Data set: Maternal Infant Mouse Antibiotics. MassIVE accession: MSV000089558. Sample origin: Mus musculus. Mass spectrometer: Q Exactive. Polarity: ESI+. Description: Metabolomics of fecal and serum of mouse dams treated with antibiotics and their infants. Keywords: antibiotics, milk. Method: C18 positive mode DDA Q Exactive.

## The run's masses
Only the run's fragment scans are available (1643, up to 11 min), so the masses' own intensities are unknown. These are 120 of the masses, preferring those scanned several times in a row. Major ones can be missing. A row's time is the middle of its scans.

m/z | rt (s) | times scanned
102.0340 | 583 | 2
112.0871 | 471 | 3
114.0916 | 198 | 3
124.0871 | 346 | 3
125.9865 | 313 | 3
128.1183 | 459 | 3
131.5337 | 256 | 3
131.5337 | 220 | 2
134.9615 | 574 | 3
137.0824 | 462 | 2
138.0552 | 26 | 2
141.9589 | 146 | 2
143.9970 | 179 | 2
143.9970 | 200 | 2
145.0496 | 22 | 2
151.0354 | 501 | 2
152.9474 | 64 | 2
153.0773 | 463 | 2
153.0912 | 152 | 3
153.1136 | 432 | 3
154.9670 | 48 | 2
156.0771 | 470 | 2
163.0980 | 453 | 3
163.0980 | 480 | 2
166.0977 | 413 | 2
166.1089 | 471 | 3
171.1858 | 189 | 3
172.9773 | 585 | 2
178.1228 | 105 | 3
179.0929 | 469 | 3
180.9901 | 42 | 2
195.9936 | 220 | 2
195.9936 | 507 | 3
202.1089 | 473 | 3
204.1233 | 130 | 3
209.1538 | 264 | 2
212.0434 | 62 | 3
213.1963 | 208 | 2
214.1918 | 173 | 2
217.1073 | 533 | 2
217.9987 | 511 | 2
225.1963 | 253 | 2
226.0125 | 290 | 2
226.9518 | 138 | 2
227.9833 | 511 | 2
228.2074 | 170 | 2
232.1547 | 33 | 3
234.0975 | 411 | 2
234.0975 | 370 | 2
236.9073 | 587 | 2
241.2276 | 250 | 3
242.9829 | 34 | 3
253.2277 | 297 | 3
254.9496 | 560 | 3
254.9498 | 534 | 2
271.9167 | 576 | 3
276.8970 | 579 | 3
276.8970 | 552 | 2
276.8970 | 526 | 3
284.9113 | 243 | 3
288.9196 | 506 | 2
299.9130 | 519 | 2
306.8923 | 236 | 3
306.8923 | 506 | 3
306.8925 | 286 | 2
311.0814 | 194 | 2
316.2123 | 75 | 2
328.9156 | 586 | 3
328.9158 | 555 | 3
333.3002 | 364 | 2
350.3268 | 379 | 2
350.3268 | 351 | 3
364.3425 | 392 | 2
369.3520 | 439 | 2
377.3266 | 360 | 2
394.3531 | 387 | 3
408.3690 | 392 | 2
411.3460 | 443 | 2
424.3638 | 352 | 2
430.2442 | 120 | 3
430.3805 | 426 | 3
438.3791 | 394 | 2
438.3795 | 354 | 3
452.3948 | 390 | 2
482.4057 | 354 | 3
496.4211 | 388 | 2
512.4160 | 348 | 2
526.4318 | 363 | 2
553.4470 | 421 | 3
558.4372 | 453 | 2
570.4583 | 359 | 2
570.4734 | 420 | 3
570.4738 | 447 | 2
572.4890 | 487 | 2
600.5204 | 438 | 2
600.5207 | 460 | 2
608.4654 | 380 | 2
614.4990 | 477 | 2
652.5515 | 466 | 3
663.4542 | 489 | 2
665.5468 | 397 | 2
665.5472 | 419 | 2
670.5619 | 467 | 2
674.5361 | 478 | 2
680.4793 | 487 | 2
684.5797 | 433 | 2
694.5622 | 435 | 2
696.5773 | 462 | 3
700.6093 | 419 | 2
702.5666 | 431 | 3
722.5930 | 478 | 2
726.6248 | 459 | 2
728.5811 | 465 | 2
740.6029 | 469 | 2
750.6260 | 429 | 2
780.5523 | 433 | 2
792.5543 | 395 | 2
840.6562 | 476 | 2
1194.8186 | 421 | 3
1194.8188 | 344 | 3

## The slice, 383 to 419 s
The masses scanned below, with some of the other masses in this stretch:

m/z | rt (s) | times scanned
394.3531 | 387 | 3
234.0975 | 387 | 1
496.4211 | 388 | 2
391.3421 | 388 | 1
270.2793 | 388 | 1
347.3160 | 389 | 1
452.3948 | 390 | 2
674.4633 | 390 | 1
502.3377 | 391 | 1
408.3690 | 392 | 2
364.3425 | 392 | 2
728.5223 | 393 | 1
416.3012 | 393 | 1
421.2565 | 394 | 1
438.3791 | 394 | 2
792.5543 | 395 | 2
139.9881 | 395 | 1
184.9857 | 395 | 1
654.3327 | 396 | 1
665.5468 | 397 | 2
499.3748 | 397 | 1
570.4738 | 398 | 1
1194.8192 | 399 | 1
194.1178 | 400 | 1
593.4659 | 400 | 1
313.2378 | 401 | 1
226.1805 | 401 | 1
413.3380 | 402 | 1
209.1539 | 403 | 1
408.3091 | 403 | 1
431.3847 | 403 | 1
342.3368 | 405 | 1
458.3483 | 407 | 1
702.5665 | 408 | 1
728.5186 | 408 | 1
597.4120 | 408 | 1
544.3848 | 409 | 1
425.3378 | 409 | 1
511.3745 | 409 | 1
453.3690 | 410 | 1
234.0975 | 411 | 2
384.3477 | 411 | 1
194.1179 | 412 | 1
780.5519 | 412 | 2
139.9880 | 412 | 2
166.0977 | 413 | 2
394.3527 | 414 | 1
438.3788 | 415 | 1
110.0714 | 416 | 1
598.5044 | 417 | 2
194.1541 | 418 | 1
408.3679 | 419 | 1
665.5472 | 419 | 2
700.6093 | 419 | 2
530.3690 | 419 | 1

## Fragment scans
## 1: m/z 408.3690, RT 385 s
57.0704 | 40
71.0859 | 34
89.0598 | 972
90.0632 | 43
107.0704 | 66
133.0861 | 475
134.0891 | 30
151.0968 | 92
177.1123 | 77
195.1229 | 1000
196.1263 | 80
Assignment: [M+NH4]+ of C22H46O5; a weak lead is 2-[2-[2-(2-tetradecoxyethoxy)ethoxy]ethoxy]ethanol, CCCCCCCCCCCCCCOCCOCCOCCOCCO or something close to it. Confidence 0.64. Class: Organooxygen compounds.
Peaks: m/z 57.0704 C4H9+; m/z 107.0704 C4H11O3+; m/z 151.0968 C6H15O4+; m/z 195.1229 C8H19O5+

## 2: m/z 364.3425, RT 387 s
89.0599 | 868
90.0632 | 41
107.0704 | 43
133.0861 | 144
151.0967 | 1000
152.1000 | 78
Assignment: [M+NH4]+ of C20H42O4; a weak lead is 2-[2-(2-tetradecoxyethoxy)ethoxy]ethanol, CCCCCCCCCCCCCCOCCOCCOCCO or something close to it. Confidence 0.59. Class: Organooxygen compounds.
Peaks: m/z 107.0704 C4H11O3+; m/z 151.0967 C6H15O4+

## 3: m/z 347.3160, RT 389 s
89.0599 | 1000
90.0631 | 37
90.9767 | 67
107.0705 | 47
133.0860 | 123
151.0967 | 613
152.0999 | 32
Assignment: Appears at about the same time as scan 2, and the two masses fit one molecule, C20H42O4, as [M+NH4]+ there and [M+H]+ here. Likely 2-[2-(2-tetradecoxyethoxy)ethoxy]ethanol, CCCCCCCCCCCCCCOCCOCCOCCO or a close isomer (C20H42O4, [M+H]+). Confidence 0.73. Class: Organooxygen compounds.
Peaks: m/z 107.0705 C4H11O3+; m/z 151.0967 C6H15O4+

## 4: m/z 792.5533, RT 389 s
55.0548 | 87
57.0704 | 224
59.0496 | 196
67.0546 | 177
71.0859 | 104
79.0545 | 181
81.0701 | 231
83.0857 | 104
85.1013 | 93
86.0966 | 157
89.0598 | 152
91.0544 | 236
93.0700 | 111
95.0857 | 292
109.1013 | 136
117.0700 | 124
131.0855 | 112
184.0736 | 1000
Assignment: Ion formula probably C45H79NO8P+. Confidence 0.80. Class: Glycerophospholipids. This scan alone may not settle the call.
Peaks: m/z 55.0548 C4H7+; m/z 57.0704 C4H9+; m/z 59.0496 C3H7O+; m/z 67.0546 C5H7+; m/z 71.0859 C5H11+; m/z 79.0545 C6H7+; m/z 81.0701 C6H9+; m/z 83.0857 C6H11+; m/z 85.1013 C6H13+; m/z 86.0966 C5H12N+; m/z 91.0544 C7H7+; m/z 93.0700 C7H9+; m/z 95.0857 C7H11+; m/z 109.1013 C8H13+; m/z 117.0700 C9H9+; m/z 131.0855 C10H11+; m/z 184.0736 C5H15NO4P+

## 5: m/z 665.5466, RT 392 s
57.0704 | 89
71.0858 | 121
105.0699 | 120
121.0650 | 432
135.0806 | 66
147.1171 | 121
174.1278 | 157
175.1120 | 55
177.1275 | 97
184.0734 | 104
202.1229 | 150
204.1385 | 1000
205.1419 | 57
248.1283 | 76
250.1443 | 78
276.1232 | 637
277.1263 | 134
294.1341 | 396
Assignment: Tentative formulas, best first: C39H73N2O6+, score 0.58. Assuming C39H73N2O6+: assigned product ions: 294.1341 C15H20NO5+, 276.1232 C15H18NO4+, 250.1443 C14H20NO3+, 248.1283 C14H18NO3+, 204.1385 C13H18NO+, 202.1229 C13H16NO+, 177.1275 C12H17O+, 175.1120 C12H15O+, 174.1278 C12H16N+, 147.1171 C11H15+, 135.0806 C9H11O+, 121.0650 C8H9O+, 105.0699 C8H9+, 71.0858 C5H11+, 57.0704 C4H9+. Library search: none.

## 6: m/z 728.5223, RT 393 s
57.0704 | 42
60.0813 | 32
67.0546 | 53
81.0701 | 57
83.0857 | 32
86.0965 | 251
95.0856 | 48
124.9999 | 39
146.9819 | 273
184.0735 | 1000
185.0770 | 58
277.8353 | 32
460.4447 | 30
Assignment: Ion formula probably C38H76NNaO8P+. Confidence 0.87.
Peaks: m/z 57.0704 C4H9+; m/z 67.0546 C5H7+; m/z 81.0701 C6H9+; m/z 86.0965 C5H12N+; m/z 95.0856 C7H11+; m/z 146.9819 C2H5NaO4P+

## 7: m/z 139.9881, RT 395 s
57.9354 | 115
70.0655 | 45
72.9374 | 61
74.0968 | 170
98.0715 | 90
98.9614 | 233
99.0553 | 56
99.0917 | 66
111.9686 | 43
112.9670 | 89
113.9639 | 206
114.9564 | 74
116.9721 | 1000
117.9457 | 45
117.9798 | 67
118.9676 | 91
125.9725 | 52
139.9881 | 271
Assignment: Likely inorganic or metal-containing ion. Confidence 0.80.

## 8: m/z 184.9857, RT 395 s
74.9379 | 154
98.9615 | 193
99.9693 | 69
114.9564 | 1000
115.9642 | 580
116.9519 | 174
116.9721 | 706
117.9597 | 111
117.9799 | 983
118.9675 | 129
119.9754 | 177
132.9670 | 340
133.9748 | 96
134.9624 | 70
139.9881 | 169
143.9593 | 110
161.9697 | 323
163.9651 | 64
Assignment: Likely inorganic or metal-containing ion. Confidence 0.80.

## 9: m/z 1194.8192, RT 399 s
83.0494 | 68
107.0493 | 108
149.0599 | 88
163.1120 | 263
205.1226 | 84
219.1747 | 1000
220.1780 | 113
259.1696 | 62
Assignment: Tentatively Antioxidant 1010, CC(C)(C)c1cc(CCC(=O)OCC(COC(=O)CCc2cc(C(C)(C)C)c(O)c(C(C)(C)C)c2)(COC(=O)CCc2cc(C(C)(C)C)c(O)c(C(C)(C)C)c2)COC(=O)CCc2cc(C(C)(C)C)c(O)c(C(C)(C)C)c2)cc(C(C)(C)C)c1O (C73H108O12, [M+NH4]+). Confidence 0.56.
Peaks: m/z 83.0494 C5H7O+; m/z 107.0493 C7H7O+; m/z 149.0599 C9H9O2+; m/z 163.1120 C11H15O+; m/z 205.1226 C13H17O2+; m/z 219.1747 C15H23O+; m/z 259.1696 C17H23O2+
Ranked candidates for C73H108O12 [M+NH4]+: Antioxidant 1010, CC(C)(C)c1cc(CCC(=O)OCC(COC(=O)CCc2cc(C(C)(C)C)c(O)c(C(C)(C)C)c2)(COC(=O)CCc2cc(C(C)(C)C)c(O)c(C(C)(C)C)c2)COC(=O)CCc2cc(C(C)(C)C)c(O)c(C(C)(C)C)c2)cc(C(C)(C)C)c1O 56%; other 44%

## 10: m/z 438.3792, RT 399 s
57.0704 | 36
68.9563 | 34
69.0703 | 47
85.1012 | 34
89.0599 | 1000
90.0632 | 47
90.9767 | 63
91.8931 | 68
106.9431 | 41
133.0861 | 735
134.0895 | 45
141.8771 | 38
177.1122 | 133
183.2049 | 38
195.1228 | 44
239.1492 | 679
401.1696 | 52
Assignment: C23H52NO6+; most likely C23H48O6 as [M+NH4]+. No structure assigned. Confidence 0.89. Class: Organooxygen compounds.
Peaks: m/z 69.0703 C5H9+; m/z 195.1228 C8H19O5+; m/z 239.1492 C10H23O6+
Ranked candidates for C23H48O6 [M+NH4]+: 2-[2-[2-[2-(2-tridecoxyethoxy)ethoxy]ethoxy]ethoxy]ethanol, CCCCCCCCCCCCCOCCOCCOCCOCCOCCO 13%; CCCCCCCCCCCC(C)OCCOCCOCCOCCOCCO (in silico) 8%; CCCCCCCC(CCCCC)OCCOCCOCCOCCOCCO 3%; other 76%

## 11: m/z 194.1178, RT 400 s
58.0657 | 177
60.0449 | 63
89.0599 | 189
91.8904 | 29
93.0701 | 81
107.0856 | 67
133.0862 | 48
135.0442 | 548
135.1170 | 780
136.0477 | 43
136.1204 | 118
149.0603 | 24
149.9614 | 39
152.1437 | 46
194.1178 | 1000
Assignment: Ion formula probably C11H16NO2+. Confidence 0.80.
Peaks: m/z 58.0657 C3H8N+; m/z 60.0449 C2H6NO+; m/z 93.0701 C7H9+; m/z 107.0856 C8H11+ (C3H5NO2 lost); m/z 135.0442 C8H7O2+ (C3H9N lost); m/z 135.1170 C10H15+ (CHNO2 lost); m/z 194.1178 C11H16NO2+ (precursor)

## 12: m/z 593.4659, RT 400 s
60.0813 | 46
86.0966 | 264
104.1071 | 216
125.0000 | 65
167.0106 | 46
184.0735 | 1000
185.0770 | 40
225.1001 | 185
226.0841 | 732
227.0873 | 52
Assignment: [M+H]+ of SM 26:0;O2, C31H65N2O6P. Confidence 0.90.
Peaks: m/z 60.0813 C3H10N+; m/z 86.0966 C5H12N+; m/z 104.1071 C5H14NO+; m/z 125.0000 C2H6O4P+; m/z 167.0106 C4H8O5P+; m/z 184.0735 C5H15NO4P+; m/z 225.1001 C7H18N2O4P+; m/z 226.0841 C7H17NO5P+

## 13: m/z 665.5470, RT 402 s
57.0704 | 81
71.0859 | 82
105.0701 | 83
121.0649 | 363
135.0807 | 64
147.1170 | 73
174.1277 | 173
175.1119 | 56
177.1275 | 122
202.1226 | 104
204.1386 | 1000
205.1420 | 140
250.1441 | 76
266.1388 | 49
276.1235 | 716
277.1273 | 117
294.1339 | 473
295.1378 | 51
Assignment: Small ions: 174.1277 C12H16N+, 147.1170 C11H15+, 135.0807 C9H11O+, 121.0649 C8H9O+, 105.0701 C8H9+, 71.0859 C5H11+, 57.0704 C4H9+. Tentative formulas, best first: C39H73N2O6+, score 0.42. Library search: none.

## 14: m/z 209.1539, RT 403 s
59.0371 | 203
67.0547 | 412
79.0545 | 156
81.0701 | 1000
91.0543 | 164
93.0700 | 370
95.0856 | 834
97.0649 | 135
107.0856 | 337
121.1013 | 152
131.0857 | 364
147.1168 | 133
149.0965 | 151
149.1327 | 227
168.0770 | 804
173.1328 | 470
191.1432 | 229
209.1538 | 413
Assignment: The ion is C13H21O2+. Confidence 1.00.
Peaks: m/z 67.0547 C5H7+; m/z 79.0545 C6H7+; m/z 81.0701 C6H9+; m/z 91.0543 C7H7+; m/z 93.0700 C7H9+; m/z 95.0856 C7H11+; m/z 97.0649 C6H9O+; m/z 107.0856 C8H11+; m/z 121.1013 C9H13+ (C4H8O2 lost); m/z 131.0857 C10H11+; m/z 147.1168 C11H15+ (C2H6O2 lost); m/z 149.0965 C10H13O+ (C3H8O lost); m/z 149.1327 C11H17+ (C2H4O2 lost); m/z 173.1328 C13H17+ (2 H2O lost); m/z 191.1432 C13H19O+ (H2O lost); m/z 209.1538 C13H21O2+ (precursor)

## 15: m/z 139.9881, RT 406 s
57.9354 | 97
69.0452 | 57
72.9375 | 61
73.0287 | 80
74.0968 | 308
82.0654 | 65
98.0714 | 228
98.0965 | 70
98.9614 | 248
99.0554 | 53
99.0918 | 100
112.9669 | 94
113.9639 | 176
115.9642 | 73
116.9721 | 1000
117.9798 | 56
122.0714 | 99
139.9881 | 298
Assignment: Likely inorganic or metal-containing ion. This scan alone may not settle the call. Confidence 0.78.

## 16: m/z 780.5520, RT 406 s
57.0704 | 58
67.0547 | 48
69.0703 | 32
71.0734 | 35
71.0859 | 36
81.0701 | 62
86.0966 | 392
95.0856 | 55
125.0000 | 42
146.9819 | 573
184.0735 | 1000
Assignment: A weak lead: PC 36:5, C44H78NO8P, [M+H]+. Confidence 0.68.
Peaks: m/z 57.0704 C4H9+; m/z 67.0547 C5H7+; m/z 81.0701 C6H9+; m/z 86.0966 C5H12N+; m/z 95.0856 C7H11+; m/z 125.0000 C2H6O4P+; m/z 184.0735 C5H15NO4P+

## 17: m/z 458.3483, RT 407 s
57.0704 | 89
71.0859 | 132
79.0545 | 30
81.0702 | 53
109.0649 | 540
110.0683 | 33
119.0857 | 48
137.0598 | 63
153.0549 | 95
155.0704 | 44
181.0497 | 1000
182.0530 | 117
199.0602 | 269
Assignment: Ion formula probably C25H48NO6+. This scan alone may not settle the call. Confidence 0.86.
Peaks: m/z 57.0704 C4H9+; m/z 71.0859 C5H11+; m/z 81.0702 C6H9+; m/z 109.0649 C7H9O+; m/z 119.0857 C9H11+; m/z 137.0598 C8H9O2+; m/z 153.0549 C8H9O3+; m/z 155.0704 C8H11O3+; m/z 181.0497 C9H9O4+; m/z 199.0602 C9H11O5+

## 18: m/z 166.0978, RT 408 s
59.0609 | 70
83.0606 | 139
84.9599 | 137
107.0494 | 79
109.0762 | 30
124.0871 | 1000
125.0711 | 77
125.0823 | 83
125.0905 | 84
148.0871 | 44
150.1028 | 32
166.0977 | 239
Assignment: C8H12N3O+; most likely C8H11N3O as [M+H]+. No structure assigned. Confidence 0.88.
Peaks: m/z 59.0609 C2H7N2+; m/z 83.0606 C4H7N2+ (C4H5NO lost); m/z 107.0494 C7H7O+ (CH5N3 lost); m/z 124.0871 C6H10N3+ (C2H2O lost); m/z 125.0711 C6H9N2O+ (C2H3N lost); m/z 148.0871 C8H10N3+ (H2O lost); m/z 166.0977 C8H12N3O+ (precursor)
Ranked candidates for C8H11N3O [M+H]+: N-(2,5-dimethylpyrimidin-4-yl)acetamide, CC(=O)Nc1nc(C)ncc1C (in silico) 9%; CC(=O)Nc1cnc(C)nc1C (in silico) 4%; CC(=O)Nc1nc(C)cnc1C (in silico) 4%; other 83%

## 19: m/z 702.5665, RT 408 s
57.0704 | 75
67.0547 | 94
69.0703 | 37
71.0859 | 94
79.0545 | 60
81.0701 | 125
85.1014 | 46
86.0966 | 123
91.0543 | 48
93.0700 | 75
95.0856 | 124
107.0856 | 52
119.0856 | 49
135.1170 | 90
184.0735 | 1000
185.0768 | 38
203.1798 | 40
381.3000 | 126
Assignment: Small ions: 135.1170 C10H15+, 107.0856 C8H11+, 95.0856 C7H11+, 93.0700 C7H9+, 86.0966 C5H12N+, 81.0701 C6H9+, 79.0545 C6H7+, 71.0859 C5H11+, 67.0547 C5H7+, 57.0704 C4H9+. Formula: undetermined. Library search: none.

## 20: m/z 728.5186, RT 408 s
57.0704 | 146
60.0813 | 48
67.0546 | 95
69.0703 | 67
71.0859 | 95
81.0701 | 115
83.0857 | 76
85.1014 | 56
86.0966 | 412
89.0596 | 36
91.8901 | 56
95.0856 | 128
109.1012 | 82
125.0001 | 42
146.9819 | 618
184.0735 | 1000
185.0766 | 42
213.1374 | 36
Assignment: Ion formula probably C38H76NNaO8P+. Confidence 0.57.
Peaks: m/z 57.0704 C4H9+; m/z 60.0813 C3H10N+; m/z 67.0546 C5H7+; m/z 69.0703 C5H9+; m/z 71.0859 C5H11+; m/z 81.0701 C6H9+; m/z 83.0857 C6H11+; m/z 85.1014 C6H13+; m/z 86.0966 C5H12N+; m/z 95.0856 C7H11+; m/z 109.1012 C8H13+; m/z 146.9819 C2H5NaO4P+

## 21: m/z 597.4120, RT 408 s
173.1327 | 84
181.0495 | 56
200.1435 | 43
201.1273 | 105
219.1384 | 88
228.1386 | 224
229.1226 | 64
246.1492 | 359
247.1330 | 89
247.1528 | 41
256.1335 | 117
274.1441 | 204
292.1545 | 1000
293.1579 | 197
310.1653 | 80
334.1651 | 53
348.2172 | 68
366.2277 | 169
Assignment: Ion formula probably C32H57N2O8+. Confidence 0.53.
Peaks: m/z 173.1327 C13H17+; m/z 181.0495 C9H9O4+; m/z 200.1435 C14H18N+; m/z 201.1273 C14H17O+; m/z 219.1384 C14H19O2+; m/z 228.1386 C15H18NO+; m/z 229.1226 C15H17O2+; m/z 246.1492 C15H20NO2+; m/z 247.1330 C15H19O3+; m/z 256.1335 C16H18NO2+; m/z 274.1441 C16H20NO3+; m/z 292.1545 C16H22NO4+; m/z 310.1653 C16H24NO5+; m/z 348.2172 C20H30NO4+; m/z 366.2277 C20H32NO5+

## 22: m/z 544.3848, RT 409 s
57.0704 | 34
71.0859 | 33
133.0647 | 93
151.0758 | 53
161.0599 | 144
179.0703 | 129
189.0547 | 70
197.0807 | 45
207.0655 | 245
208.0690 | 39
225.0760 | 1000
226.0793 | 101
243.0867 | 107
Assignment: C29H54NO8+; most likely C29H50O8 as [M+NH4]+. No structure assigned. This scan alone may not settle the call. Confidence 0.89.
Peaks: m/z 133.0647 C9H9O+; m/z 151.0758 C9H11O2+; m/z 161.0599 C10H9O2+; m/z 179.0703 C10H11O3+; m/z 189.0547 C11H9O3+; m/z 197.0807 C10H13O4+; m/z 207.0655 C11H11O4+; m/z 225.0760 C11H13O5+; m/z 243.0867 C11H15O6+

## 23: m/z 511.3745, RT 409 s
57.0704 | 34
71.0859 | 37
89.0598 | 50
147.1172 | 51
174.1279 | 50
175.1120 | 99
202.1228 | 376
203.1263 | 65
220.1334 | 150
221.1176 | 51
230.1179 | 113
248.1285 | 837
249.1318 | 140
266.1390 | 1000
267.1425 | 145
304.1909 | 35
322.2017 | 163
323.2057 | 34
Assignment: Ion formula probably C28H51N2O6+. This ion alone may not settle the call. Confidence 0.66.
Peaks: m/z 147.1172 C11H15+; m/z 174.1279 C12H16N+; m/z 175.1120 C12H15O+; m/z 202.1228 C13H16NO+; m/z 220.1334 C13H18NO2+; m/z 221.1176 C13H17O3+; m/z 230.1179 C14H16NO2+; m/z 248.1285 C14H18NO3+; m/z 266.1390 C14H20NO4+; m/z 322.2017 C18H28NO4+

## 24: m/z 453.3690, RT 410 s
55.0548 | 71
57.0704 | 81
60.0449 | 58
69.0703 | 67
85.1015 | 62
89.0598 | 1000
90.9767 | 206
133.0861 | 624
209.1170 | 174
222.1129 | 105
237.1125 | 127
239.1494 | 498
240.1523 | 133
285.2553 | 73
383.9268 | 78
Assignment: Small ions: 133.0861 C6H13O3+, 89.0598 C4H9O2+, 85.1015 C6H13+, 69.0703 C5H9+, 60.0449 C2H6NO+, 57.0704 C4H9+, 55.0548 C4H7+. Formula: undetermined. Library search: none.

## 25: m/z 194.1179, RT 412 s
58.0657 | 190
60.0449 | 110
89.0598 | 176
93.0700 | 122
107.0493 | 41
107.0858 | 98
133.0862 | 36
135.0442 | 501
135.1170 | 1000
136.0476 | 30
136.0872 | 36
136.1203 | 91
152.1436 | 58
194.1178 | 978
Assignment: Ion formula probably C11H16NO2+. Confidence 0.80.
Peaks: m/z 58.0657 C3H8N+; m/z 60.0449 C2H6NO+; m/z 93.0700 C7H9+; m/z 107.0493 C7H7O+ (C4H9NO lost); m/z 107.0858 C8H11+ (C3H5NO2 lost); m/z 135.0442 C8H7O2+ (C3H9N lost); m/z 135.1170 C10H15+ (CHNO2 lost); m/z 194.1178 C11H16NO2+ (precursor)

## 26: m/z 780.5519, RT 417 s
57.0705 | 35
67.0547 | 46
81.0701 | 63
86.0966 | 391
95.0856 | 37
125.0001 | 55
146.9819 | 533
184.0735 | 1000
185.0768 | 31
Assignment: A weak lead: PC 36:5, C44H78NO8P, [M+H]+. Confidence 0.68.
Peaks: m/z 67.0547 C5H7+; m/z 81.0701 C6H9+; m/z 86.0966 C5H12N+; m/z 125.0001 C2H6O4P+; m/z 184.0735 C5H15NO4P+

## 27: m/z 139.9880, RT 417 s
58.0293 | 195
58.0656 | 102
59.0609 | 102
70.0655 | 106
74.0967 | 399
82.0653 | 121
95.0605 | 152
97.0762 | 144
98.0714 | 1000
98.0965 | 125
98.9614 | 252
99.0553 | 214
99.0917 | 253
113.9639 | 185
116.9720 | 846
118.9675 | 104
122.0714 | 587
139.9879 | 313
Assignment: Formula: undetermined. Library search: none.

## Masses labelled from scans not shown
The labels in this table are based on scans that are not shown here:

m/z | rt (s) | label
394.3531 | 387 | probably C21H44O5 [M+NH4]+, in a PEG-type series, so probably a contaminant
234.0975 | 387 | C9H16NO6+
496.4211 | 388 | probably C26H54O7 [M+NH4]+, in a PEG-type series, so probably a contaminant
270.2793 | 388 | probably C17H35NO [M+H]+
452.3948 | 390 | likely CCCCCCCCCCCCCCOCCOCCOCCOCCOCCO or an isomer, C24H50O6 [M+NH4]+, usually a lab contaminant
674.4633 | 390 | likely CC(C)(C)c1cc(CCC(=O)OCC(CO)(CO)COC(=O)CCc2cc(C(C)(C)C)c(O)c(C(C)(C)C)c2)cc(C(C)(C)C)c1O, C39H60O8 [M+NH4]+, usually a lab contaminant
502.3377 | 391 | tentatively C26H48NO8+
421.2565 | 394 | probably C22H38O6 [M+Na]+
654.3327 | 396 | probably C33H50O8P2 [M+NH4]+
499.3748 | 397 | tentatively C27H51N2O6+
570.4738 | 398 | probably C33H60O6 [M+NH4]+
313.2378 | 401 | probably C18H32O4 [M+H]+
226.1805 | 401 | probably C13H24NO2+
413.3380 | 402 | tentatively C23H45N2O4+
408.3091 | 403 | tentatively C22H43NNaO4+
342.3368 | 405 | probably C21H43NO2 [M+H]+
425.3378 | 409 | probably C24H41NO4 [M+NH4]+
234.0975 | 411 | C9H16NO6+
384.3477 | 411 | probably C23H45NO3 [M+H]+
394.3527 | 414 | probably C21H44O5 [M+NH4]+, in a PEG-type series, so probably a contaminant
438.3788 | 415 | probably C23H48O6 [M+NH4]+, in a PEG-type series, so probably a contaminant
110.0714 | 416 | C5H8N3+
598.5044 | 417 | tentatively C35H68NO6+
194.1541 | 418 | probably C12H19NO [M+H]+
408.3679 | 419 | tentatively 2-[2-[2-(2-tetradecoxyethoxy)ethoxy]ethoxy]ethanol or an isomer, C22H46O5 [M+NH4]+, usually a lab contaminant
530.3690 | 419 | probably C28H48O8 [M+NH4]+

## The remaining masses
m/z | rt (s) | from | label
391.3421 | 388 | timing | probably [M+H]+ of the molecule that gives 408.3690 (C22H46O5), usually a lab contaminant
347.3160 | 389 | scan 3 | likely 2-[2-(2-tetradecoxyethoxy)ethoxy]ethanol or an isomer, C20H42O4 [M+H]+, usually a lab contaminant
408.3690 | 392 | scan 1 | tentatively 2-[2-[2-(2-tetradecoxyethoxy)ethoxy]ethoxy]ethanol or an isomer, C22H46O5 [M+NH4]+, usually a lab contaminant
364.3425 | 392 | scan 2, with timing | probably [M+NH4]+ of the molecule that gives 347.3160 (likely 2-[2-(2-tetradecoxyethoxy)ethoxy]ethanol or an isomer), usually a lab contaminant
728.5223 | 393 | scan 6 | tentatively C38H76NNaO8P+
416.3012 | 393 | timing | probably [M+NH4]+ of the molecule that gives 421.2565 (C22H38O6)
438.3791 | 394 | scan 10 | probably C23H48O6 [M+NH4]+, in a PEG-type series, so probably a contaminant
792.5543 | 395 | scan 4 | tentatively C45H79NO8P+
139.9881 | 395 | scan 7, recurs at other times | probably an inorganic or metal-containing ion (perhaps background, or a peak's tail)
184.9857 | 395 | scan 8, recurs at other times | probably an inorganic or metal-containing ion (perhaps background, or a peak's tail)
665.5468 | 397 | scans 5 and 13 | no label
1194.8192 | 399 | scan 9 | tentatively Antioxidant 1010, C73H108O12 [M+NH4]+, usually a lab contaminant
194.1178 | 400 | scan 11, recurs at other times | tentatively C11H16NO2+ (perhaps background, or a peak's tail)
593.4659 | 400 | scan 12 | SM 26:0;O2, C31H65N2O6P [M+H]+
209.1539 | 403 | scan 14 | C13H21O2+
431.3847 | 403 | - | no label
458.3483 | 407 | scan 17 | tentatively C25H48NO6+
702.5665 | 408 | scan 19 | no label
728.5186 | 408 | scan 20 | tentatively C38H76NNaO8P+
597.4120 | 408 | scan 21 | tentatively C32H57N2O8+
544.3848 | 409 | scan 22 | probably C29H50O8 [M+NH4]+
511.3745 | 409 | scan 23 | tentatively C28H51N2O6+
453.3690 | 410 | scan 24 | no label
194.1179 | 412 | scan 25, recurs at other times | tentatively C11H16NO2+ (perhaps background, or a peak's tail)
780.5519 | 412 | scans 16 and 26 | tentatively PC 36:5, C44H78NO8P [M+H]+
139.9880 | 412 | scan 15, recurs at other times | probably an inorganic or metal-containing ion (perhaps background, or a peak's tail)
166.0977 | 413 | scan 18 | probably C8H11N3O [M+H]+
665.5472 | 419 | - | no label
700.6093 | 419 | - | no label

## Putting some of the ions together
- At 389 s, 2 masses probably come from one molecule, likely 2-[2-(2-tetradecoxyethoxy)ethoxy]ethanol or an isomer (C20H42O4), usually a lab contaminant: 347.3160 [M+H]+ and 364.3425 [M+NH4]+.
- At 392 s, 2 masses probably come from one molecule, tentatively 2-[2-[2-(2-tetradecoxyethoxy)ethoxy]ethoxy]ethanol or an isomer (C22H46O5), usually a lab contaminant: 408.3690 [M+NH4]+ and 391.3421 [M+H]+.
- At 394 s, 2 masses probably come from one molecule, C22H38O6: 421.2565 [M+Na]+ and 416.3012 [M+NH4]+.